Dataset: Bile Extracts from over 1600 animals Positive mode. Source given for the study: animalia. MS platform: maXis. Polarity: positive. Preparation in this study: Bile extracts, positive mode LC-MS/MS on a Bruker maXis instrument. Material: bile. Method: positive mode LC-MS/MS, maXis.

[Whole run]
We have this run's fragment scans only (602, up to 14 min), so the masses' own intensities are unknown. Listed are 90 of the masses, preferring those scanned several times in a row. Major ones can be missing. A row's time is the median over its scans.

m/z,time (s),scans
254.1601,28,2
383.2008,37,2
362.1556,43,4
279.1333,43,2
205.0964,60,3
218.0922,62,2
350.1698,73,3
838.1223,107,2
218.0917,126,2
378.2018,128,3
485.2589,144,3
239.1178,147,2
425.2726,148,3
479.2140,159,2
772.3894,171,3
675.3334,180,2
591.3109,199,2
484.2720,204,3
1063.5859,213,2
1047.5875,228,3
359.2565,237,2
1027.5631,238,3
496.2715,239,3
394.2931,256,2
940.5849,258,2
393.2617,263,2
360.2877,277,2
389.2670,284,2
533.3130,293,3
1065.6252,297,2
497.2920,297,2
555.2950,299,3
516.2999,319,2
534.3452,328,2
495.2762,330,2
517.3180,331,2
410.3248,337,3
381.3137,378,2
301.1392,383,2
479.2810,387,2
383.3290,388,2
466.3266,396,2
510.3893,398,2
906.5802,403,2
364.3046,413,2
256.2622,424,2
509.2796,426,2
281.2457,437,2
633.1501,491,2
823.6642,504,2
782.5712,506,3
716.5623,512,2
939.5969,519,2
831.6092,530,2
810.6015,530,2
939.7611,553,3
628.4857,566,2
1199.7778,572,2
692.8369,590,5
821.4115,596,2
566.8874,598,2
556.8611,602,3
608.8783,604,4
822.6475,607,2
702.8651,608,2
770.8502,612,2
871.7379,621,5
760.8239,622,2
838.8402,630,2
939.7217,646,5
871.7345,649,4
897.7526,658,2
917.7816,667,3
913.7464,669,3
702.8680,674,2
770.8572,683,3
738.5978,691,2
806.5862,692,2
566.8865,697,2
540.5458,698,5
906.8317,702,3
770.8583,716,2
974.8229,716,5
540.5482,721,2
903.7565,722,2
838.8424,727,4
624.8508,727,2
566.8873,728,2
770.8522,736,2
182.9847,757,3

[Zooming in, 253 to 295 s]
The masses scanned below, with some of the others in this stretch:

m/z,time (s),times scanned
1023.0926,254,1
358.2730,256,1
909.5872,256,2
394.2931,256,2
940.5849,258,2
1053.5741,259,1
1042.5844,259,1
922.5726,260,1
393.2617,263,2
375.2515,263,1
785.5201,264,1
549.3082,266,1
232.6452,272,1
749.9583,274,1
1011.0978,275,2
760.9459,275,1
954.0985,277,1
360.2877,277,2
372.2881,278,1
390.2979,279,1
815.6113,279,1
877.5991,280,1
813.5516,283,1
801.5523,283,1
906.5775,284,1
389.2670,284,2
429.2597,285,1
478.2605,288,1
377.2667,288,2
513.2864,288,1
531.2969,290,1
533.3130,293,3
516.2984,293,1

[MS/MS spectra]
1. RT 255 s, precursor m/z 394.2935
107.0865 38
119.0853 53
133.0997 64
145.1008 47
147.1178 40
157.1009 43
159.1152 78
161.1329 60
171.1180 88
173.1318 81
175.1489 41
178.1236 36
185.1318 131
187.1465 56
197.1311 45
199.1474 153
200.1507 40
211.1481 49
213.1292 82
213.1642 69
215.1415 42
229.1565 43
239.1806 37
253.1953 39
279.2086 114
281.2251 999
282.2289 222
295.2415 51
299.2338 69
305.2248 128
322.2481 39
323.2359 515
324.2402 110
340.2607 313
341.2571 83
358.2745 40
Tentative composition C23H40NO4+. (p = 0.90). Class: Steroids and steroid derivatives.
Assigned peaks:
- 119.0853 C9H11+
- 133.0997 C10H13+
- 145.1008 C11H13+
- 157.1009 C12H13+
- 159.1152 C12H15+
- 161.1329 C12H17+
- 171.1180 C13H15+
- 173.1318 C13H17+
- 175.1489 C13H19+
- 185.1318 C14H17+
- 187.1465 C14H19+
- 197.1311 C15H17+
- 199.1474 C15H19+
- 211.1481 C16H19+
- 213.1292 C15H17O+
- 213.1642 C16H21+
- 215.1415 C15H19O+
- 279.2086 C21H27+
- 281.2251 C21H29+
- 295.2415 C22H31+
- 299.2338 C21H31O+
- 305.2248 C23H29+
- 323.2359 C23H31O+
- 340.2607 C23H34NO+ loss of 3 H2O

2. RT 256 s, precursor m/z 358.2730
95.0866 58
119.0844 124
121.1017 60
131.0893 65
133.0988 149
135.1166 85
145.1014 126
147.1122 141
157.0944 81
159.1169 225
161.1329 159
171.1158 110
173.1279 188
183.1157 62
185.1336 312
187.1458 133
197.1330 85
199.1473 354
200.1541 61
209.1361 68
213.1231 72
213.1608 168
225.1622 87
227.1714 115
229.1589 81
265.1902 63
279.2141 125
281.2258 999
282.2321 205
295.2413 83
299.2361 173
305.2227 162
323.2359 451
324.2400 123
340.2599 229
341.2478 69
Tentative composition C23H36NO2+. (p = 0.67).
Assigned peaks:
- 95.0866 C7H11+
- 119.0844 C9H11+
- 121.1017 C9H13+
- 135.1166 C10H15+
- 145.1014 C11H13+
- 159.1169 C12H15+
- 161.1329 C12H17+
- 171.1158 C13H15+
- 183.1157 C14H15+
- 185.1336 C14H17+
- 187.1458 C14H19+
- 197.1330 C15H17+
- 199.1473 C15H19+
- 225.1622 C17H21+
- 229.1589 C16H21O+
- 281.2258 C21H29+ loss of C2H7NO2
- 295.2413 C22H31+ loss of CH5NO2
- 299.2361 C21H31O+ loss of C2H5NO
- 305.2227 C23H29+ loss of 2 H2O + NH3
- 323.2359 C23H31O+ loss of H2O + NH3
- 340.2599 C23H34NO+ loss of H2O
- 341.2478 C23H33O2+ loss of NH3

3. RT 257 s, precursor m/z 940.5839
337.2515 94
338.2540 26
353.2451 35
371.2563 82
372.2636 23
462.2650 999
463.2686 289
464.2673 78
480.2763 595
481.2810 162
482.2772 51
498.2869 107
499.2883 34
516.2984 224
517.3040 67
Tentative composition C52H82N3O12+. Another ion of the same compound would help confirm this. (p = 0.59)

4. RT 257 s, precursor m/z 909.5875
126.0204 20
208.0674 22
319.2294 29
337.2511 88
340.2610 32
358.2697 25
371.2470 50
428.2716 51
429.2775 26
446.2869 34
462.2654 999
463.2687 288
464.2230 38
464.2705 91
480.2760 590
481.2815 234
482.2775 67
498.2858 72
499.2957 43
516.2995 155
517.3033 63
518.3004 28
Tentative composition C52H81N2O11+. Another ion of the same compound would help confirm this. (p = 0.54).
Assigned peaks:
- 371.2470 C26H31N2+
- 482.2775 C25H40NO8+
- 516.2995 C29H42NO7+

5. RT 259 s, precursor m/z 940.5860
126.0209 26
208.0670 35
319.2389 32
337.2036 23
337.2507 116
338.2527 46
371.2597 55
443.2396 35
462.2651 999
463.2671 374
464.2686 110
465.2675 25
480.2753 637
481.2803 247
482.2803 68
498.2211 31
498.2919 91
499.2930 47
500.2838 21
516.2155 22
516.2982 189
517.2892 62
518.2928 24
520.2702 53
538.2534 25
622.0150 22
Tentative composition C52H82N3O12+. Another ion of the same compound would help confirm this. (p = 0.70).
Assigned peaks:
- 371.2597 C24H35O3+

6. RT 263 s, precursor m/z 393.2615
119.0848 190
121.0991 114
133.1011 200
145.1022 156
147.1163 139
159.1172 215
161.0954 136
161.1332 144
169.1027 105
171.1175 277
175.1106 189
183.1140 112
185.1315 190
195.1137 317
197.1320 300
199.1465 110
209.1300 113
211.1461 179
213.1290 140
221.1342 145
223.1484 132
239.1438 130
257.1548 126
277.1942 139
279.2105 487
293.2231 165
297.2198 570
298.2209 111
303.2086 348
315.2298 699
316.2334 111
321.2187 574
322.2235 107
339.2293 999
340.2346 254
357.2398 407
Likely formula C23H36O5 ([M+H]+, ion C23H37O5+). (p = 0.92). Class: Steroids and steroid derivatives.
Assigned peaks:
- 119.0848 C9H11+
- 121.0991 C9H13+
- 133.1011 C10H13+
- 145.1022 C11H13+
- 147.1163 C11H15+
- 159.1172 C12H15+
- 161.0954 C11H13O+
- 161.1332 C12H17+
- 169.1027 C13H13+
- 171.1175 C13H15+
- 175.1106 C12H15O+
- 185.1315 C14H17+
- 197.1320 C15H17+
- 199.1465 C15H19+
- 209.1300 C16H17+
- 211.1461 C16H19+
- 213.1290 C15H17O+
- 277.1942 C21H25+
- 279.2105 C21H27+
- 293.2231 C22H29+
- 297.2198 C21H29O+
- 303.2086 C23H27+
- 315.2298 C21H31O2+ loss of C2H6O3
- 321.2187 C23H29O+
- 339.2293 C23H31O2+ loss of 3 H2O
- 357.2398 C23H33O3+ loss of 2 H2O
Ranked candidates for C23H36O5 [M+H]+:
- CC(CC(=O)O)C1CCC2C3C(=O)CC4CC(O)CCC4(C)C3CC(O)C12C: 43%
- 20,22-dihydrodigoxigenin, CC12CCC(O)CC1CCC1C2CC(O)C2(C)C(C3COC(=O)C3)CCC12O: 6%
- not listed: 51%

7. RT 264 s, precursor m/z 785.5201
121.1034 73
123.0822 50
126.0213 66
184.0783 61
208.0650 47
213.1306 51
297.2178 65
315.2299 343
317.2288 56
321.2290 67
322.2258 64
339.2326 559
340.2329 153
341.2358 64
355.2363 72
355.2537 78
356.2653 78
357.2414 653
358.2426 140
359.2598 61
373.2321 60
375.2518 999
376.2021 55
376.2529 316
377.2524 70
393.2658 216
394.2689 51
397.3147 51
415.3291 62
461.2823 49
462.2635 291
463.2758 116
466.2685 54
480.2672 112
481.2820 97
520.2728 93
Comes out with scan 6, and the two masses fit one molecule, C23H36O5, as [M+H]+ there and [2M+H]+ here. The ion is then C46H73O10+.
Assigned peaks:
- 297.2178 C21H29O+
- 315.2299 C21H31O2+
- 321.2290 C16H33O6+
- 339.2326 C23H31O2+
- 357.2414 C23H33O3+
- 359.2598 C23H35O3+
- 375.2518 C23H35O4+
- 377.2524 C19H37O7+
- 393.2658 C23H37O5+
- 481.2820 C26H41O8+

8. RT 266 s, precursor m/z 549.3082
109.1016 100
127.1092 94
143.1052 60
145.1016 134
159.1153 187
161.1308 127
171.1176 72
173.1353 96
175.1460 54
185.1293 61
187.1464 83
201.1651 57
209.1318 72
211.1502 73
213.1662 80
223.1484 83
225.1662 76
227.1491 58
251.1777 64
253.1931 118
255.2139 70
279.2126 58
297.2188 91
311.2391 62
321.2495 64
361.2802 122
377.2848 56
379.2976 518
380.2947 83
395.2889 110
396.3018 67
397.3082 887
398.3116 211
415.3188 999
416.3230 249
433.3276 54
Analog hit: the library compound | CC(CCCC(C)(O)COS(=O)(=O)O)C1CCC2C3C(O)CC4CC(O)CCC4(C)C3CC(O)C12C | [M+H]+ | delta +15.9949 | +O. Formula C27H48O9S, [M+H]+. Treat the relationship as a lead only.
Assigned peaks:
- 109.1016 C8H13+
- 145.1016 C11H13+
- 159.1153 C12H15+
- 161.1308 C12H17+
- 171.1176 C13H15+
- 173.1353 C10H21S+
- 175.1460 C13H19+
- 187.1464 C14H19+
- 213.1662 C13H25S+
- 253.1931 C19H25+
- 255.2139 C16H31S+
- 297.2188 C21H29O+
- 397.3082 C24H45O2S+
- 415.3188 C24H47O3S+

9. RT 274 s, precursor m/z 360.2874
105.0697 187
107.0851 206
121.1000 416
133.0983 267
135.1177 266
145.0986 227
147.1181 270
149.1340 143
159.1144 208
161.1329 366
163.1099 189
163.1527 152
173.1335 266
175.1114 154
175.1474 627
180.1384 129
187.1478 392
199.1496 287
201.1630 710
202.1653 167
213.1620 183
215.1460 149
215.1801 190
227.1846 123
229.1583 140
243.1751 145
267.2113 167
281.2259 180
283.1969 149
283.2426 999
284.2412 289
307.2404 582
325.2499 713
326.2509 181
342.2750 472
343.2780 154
Tentatively CC(CC(N)=O)C1CCC2C3C(O)CC4CC(O)CCC4(C)C3CCC12C (C23H39NO3, [M+H-H2O]+). (p = 0.62).
Assigned peaks:
- 105.0697 C8H9+
- 107.0851 C8H11+
- 121.1000 C9H13+
- 135.1177 C10H15+
- 147.1181 C11H15+
- 149.1340 C11H17+
- 161.1329 C12H17+
- 163.1099 C11H15O+
- 173.1335 C13H17+
- 175.1114 C12H15O+
- 175.1474 C13H19+
- 180.1384 C11H18NO+
- 187.1478 C14H19+
- 199.1496 C15H19+
- 201.1630 C15H21+
- 213.1620 C16H21+
- 215.1801 C16H23+
- 229.1583 C16H21O+
- 243.1751 C17H23O+
- 267.2113 C20H27+
- 281.2259 C21H29+
- 283.2426 C21H31+ loss of C2H7NO2
- 307.2404 C23H31+ loss of 2 H2O + NH3
- 325.2499 C23H33O+ loss of H2O + NH3
- 342.2750 C23H36NO+ loss of H2O
Ranked candidates for C23H39NO3 [M+H-H2O]+:
- CC(CC(N)=O)C1CCC2C3C(O)CC4CC(O)CCC4(C)C3CCC12C: 62%
- CC(CC(N)=O)C1CCC2C3CCC4CC(O)CCC4(C)C3CC(O)C12C: 7%
- not listed: 31%

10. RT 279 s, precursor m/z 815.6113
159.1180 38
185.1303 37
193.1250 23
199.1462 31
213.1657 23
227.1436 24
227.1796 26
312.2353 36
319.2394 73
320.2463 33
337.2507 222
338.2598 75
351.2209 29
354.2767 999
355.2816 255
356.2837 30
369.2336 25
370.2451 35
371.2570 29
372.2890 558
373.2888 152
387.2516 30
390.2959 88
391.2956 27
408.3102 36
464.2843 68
Ion formula C48H83N2O8+; adduct and structure open. (p = 0.92).
Assigned peaks:
- 354.2767 C24H36NO+
- 372.2890 C24H38NO2+
- 373.2888 C28H37+

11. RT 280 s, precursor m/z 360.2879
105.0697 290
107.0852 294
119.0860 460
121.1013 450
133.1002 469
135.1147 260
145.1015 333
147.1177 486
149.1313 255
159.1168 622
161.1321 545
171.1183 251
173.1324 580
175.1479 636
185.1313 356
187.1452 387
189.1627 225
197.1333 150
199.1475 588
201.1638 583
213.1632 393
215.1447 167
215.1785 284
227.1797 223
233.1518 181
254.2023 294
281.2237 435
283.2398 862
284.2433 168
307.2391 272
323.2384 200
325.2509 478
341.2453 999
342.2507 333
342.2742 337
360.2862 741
Ion formula C23H38NO2+; adduct and structure open. (p = 0.96). Class: Steroids and steroid derivatives. A better scan would help confirm this.
Assigned peaks:
- 105.0697 C8H9+
- 107.0852 C8H11+
- 119.0860 C9H11+
- 121.1013 C9H13+
- 133.1002 C10H13+
- 135.1147 C10H15+
- 145.1015 C11H13+
- 147.1177 C11H15+
- 149.1313 C11H17+
- 159.1168 C12H15+
- 161.1321 C12H17+
- 171.1183 C13H15+
- 173.1324 C13H17+
- 175.1479 C13H19+
- 185.1313 C14H17+
- 189.1627 C14H21+
- 197.1333 C15H17+
- 199.1475 C15H19+
- 201.1638 C15H21+
- 213.1632 C16H21+
- 215.1447 C15H19O+
- 215.1785 C16H23+
- 227.1797 C17H23+
- 233.1518 C15H21O2+
- 281.2237 C21H29+
- 283.2398 C21H31+ loss of C2H7NO2
- 307.2391 C23H31+ loss of 2 H2O + NH3
- 325.2509 C23H33O+ loss of H2O + NH3
- 360.2862 C23H38NO2+ (precursor)

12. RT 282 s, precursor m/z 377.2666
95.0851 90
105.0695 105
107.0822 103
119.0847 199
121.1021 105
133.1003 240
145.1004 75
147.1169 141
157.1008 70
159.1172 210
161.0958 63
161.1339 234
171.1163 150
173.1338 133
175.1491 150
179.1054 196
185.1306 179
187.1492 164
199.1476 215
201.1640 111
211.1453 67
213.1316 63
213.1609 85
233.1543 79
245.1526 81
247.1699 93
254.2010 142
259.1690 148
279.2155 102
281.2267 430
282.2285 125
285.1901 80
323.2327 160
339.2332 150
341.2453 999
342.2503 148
Level 2: C23H38O5 | [M+H-H2O]+ | CC(CC(=O)O)C1CCC2C3C(O)CC4CC(O)CCC4(C)C3CC(O)C12C.
Assigned peaks:
- 105.0695 C8H9+
- 119.0847 C9H11+
- 121.1021 C9H13+
- 133.1003 C10H13+
- 145.1004 C11H13+
- 147.1169 C11H15+
- 157.1008 C12H13+
- 159.1172 C12H15+
- 161.1339 C12H17+
- 171.1163 C13H15+
- 173.1338 C13H17+
- 175.1491 C13H19+
- 179.1054 C11H15O2+
- 185.1306 C14H17+
- 187.1492 C14H19+
- 199.1476 C15H19+
- 201.1640 C15H21+
- 213.1609 C16H21+
- 233.1543 C15H21O2+
- 245.1526 C16H21O2+
- 247.1699 C16H23O2+
- 259.1690 C17H23O2+
- 281.2267 C21H29+
- 323.2327 C23H31O+ loss of 3 H2O
- 341.2453 C23H33O2+ loss of 2 H2O

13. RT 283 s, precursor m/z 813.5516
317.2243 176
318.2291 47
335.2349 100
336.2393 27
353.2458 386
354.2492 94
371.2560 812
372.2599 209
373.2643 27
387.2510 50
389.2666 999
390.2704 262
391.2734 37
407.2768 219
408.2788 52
Ion formula C48H77O10+; adduct and structure open. (p = 1.00).
Assigned peaks:
- 317.2243 C24H29+
- 335.2349 C24H31O+
- 353.2458 C24H33O2+
- 371.2560 C24H35O3+
- 387.2510 C24H35O4+
- 389.2666 C24H37O4+

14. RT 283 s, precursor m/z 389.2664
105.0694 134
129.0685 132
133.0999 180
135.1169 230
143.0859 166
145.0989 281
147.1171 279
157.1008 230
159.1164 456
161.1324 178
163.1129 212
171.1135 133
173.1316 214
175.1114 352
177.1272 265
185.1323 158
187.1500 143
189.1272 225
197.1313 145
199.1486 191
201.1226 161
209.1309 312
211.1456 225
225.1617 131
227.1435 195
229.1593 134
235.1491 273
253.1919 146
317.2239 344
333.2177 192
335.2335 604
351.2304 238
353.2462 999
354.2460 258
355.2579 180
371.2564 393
Ion formula C24H37O4+; adduct and structure open. (p = 1.00). Class: Steroids and steroid derivatives.
Assigned peaks:
- 105.0694 C8H9+
- 129.0685 C10H9+
- 133.0999 C10H13+
- 135.1169 C10H15+
- 143.0859 C11H11+
- 147.1171 C11H15+
- 157.1008 C12H13+
- 159.1164 C12H15+
- 161.1324 C12H17+
- 163.1129 C11H15O+
- 173.1316 C13H17+
- 175.1114 C12H15O+
- 177.1272 C12H17O+
- 185.1323 C14H17+
- 187.1500 C14H19+
- 189.1272 C13H17O+
- 197.1313 C15H17+
- 199.1486 C15H19+
- 209.1309 C16H17+
- 211.1456 C16H19+
- 225.1617 C17H21+
- 227.1435 C16H19O+
- 229.1593 C16H21O+
- 253.1919 C19H25+
- 317.2239 C24H29+
- 335.2335 C24H31O+ loss of 3 H2O
- 353.2462 C24H33O2+ loss of 2 H2O
- 371.2564 C24H35O3+ loss of H2O

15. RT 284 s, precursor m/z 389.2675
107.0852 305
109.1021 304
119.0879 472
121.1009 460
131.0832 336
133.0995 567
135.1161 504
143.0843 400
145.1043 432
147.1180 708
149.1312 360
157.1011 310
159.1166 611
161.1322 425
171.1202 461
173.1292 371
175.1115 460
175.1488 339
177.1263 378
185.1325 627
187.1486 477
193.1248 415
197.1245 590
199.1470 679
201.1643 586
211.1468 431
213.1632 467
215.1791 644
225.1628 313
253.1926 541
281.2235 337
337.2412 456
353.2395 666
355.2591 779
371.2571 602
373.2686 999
Ion formula C24H37O4+; adduct and structure open. (p = 0.97). Class: Steroids and steroid derivatives.
Assigned peaks:
- 107.0852 C8H11+
- 109.1021 C8H13+
- 121.1009 C9H13+
- 133.0995 C10H13+
- 135.1161 C10H15+
- 143.0843 C11H11+
- 147.1180 C11H15+
- 149.1312 C11H17+
- 157.1011 C12H13+
- 159.1166 C12H15+
- 161.1322 C12H17+
- 175.1115 C12H15O+
- 175.1488 C13H19+
- 177.1263 C12H17O+
- 185.1325 C14H17+
- 187.1486 C14H19+
- 199.1470 C15H19+
- 201.1643 C15H21+
- 211.1468 C16H19+
- 213.1632 C16H21+
- 215.1791 C16H23+
- 225.1628 C17H21+
- 253.1926 C19H25+
- 281.2235 C21H29+
- 371.2571 C24H35O3+ loss of H2O

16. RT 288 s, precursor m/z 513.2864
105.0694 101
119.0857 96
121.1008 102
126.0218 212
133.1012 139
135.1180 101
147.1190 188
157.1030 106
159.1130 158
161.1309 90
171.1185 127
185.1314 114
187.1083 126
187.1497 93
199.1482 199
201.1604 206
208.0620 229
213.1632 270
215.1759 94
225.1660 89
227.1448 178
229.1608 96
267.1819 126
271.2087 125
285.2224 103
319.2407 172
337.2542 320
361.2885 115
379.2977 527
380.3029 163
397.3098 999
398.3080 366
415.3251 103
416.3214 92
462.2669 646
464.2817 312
Ion formula C27H45O7S+; adduct and structure open. (p = 0.97). Class: Steroids and steroid derivatives.
Assigned peaks:
- 105.0694 C8H9+
- 119.0857 C9H11+
- 121.1008 C9H13+
- 133.1012 C10H13+
- 135.1180 C10H15+
- 147.1190 C8H19S+
- 157.1030 C9H17S+
- 161.1309 C12H17+
- 185.1314 C14H17+
- 199.1482 C15H19+
- 213.1632 C16H21+
- 267.1819 C12H27O6+
- 271.2087 C16H31OS+
- 319.2407 C24H31+
- 337.2542 C21H37OS+
- 361.2885 C24H41S+
- 379.2977 C24H43OS+
- 397.3098 C24H45O2S+

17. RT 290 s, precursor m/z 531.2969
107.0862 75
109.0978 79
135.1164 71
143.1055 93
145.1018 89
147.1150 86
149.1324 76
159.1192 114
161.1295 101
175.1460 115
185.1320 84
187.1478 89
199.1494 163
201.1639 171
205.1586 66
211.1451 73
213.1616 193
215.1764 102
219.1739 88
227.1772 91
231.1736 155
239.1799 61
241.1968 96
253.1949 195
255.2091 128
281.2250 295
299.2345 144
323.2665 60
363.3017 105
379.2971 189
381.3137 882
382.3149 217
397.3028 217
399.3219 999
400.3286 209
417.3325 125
Ion formula C27H47O8S+; adduct and structure open. (p = 0.91). Class: Steroids and steroid derivatives.
Assigned peaks:
- 107.0862 C8H11+
- 135.1164 C10H15+
- 143.1055 C8H15O2+
- 145.1018 C11H13+
- 147.1150 C11H15+
- 149.1324 C11H17+
- 159.1192 C9H19S+
- 175.1460 C13H19+
- 185.1320 C14H17+
- 187.1478 C14H19+
- 201.1639 C15H21+
- 205.1586 C14H21O+
- 213.1616 C16H21+
- 219.1739 C15H23O+
- 227.1772 C17H23+
- 231.1736 C16H23O+
- 255.2091 C19H27+
- 281.2250 C21H29+
- 299.2345 C21H31O+
- 381.3137 C24H45OS+

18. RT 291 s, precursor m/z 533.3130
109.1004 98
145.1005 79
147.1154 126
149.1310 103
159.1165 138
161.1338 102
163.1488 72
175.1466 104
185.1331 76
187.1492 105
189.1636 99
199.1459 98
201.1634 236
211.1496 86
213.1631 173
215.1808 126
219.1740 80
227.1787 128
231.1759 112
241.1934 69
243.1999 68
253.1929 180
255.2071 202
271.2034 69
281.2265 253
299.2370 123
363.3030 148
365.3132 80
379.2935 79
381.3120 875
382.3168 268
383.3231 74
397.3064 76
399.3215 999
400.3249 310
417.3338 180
Ion formula C27H49O8S+; adduct and structure open. Much of the strong signal is not assigned to this ion.

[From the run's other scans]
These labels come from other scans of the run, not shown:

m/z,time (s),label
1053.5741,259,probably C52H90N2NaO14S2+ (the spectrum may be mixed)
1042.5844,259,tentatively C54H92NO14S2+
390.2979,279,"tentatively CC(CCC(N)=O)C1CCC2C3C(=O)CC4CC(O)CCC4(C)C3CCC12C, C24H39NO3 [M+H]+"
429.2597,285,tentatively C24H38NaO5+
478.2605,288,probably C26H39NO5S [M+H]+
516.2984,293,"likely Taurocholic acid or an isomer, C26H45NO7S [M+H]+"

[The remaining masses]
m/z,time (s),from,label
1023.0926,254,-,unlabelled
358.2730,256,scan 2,tentatively C23H36NO2+
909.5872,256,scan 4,tentatively C52H81N2O11+
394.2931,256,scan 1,tentatively C23H40NO4+
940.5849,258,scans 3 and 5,tentatively C52H82N3O12+
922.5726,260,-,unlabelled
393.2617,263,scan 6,probably C23H36O5 [M+H]+
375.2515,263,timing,probably [M+H-H2O]+ of the molecule that gives 393.2617 (C23H36O5)
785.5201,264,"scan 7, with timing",probably [2M+H]+ of the molecule that gives 393.2617 (C23H36O5)
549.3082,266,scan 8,probably C27H48O9S [M+H]+
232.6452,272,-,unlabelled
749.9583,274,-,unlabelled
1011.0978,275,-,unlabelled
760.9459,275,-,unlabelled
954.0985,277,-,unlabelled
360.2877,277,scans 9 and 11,"tentatively CC(CC(N)=O)C1CCC2C3C(O)CC4CC(O)CCC4(C)C3CCC12C, C23H39NO3 [M+H-H2O]+"
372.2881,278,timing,probably [M+H-H2O]+ of the molecule that gives 390.2979 (C24H39NO3)
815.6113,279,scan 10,C48H83N2O8+
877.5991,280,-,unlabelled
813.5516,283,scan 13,C48H77O10+
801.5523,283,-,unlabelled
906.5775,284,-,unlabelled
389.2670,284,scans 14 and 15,C24H37O4+
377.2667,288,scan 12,"putatively CC(CC(=O)O)C1CCC2C3C(O)CC4CC(O)CCC4(C)C3CC(O)C12C, C23H38O5 [M+H-H2O]+"
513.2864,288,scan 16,C27H45O7S+
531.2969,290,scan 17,C27H47O8S+
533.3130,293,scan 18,probably C27H49O8S+ (the spectrum may be mixed)

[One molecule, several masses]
- At 263 s, 3 masses probably come from one molecule, C23H36O5: 393.2617 [M+H]+, 375.2515 [M+H-H2O]+ and 785.5201 [2M+H]+.
- At 279 s, 2 masses probably come from one molecule, tentatively CC(CCC(N)=O)C1CCC2C3C(=O)CC4CC(O)CCC4(C)C3CCC12C (C24H39NO3): 390.2979 [M+H]+ and 372.2881 [M+H-H2O]+.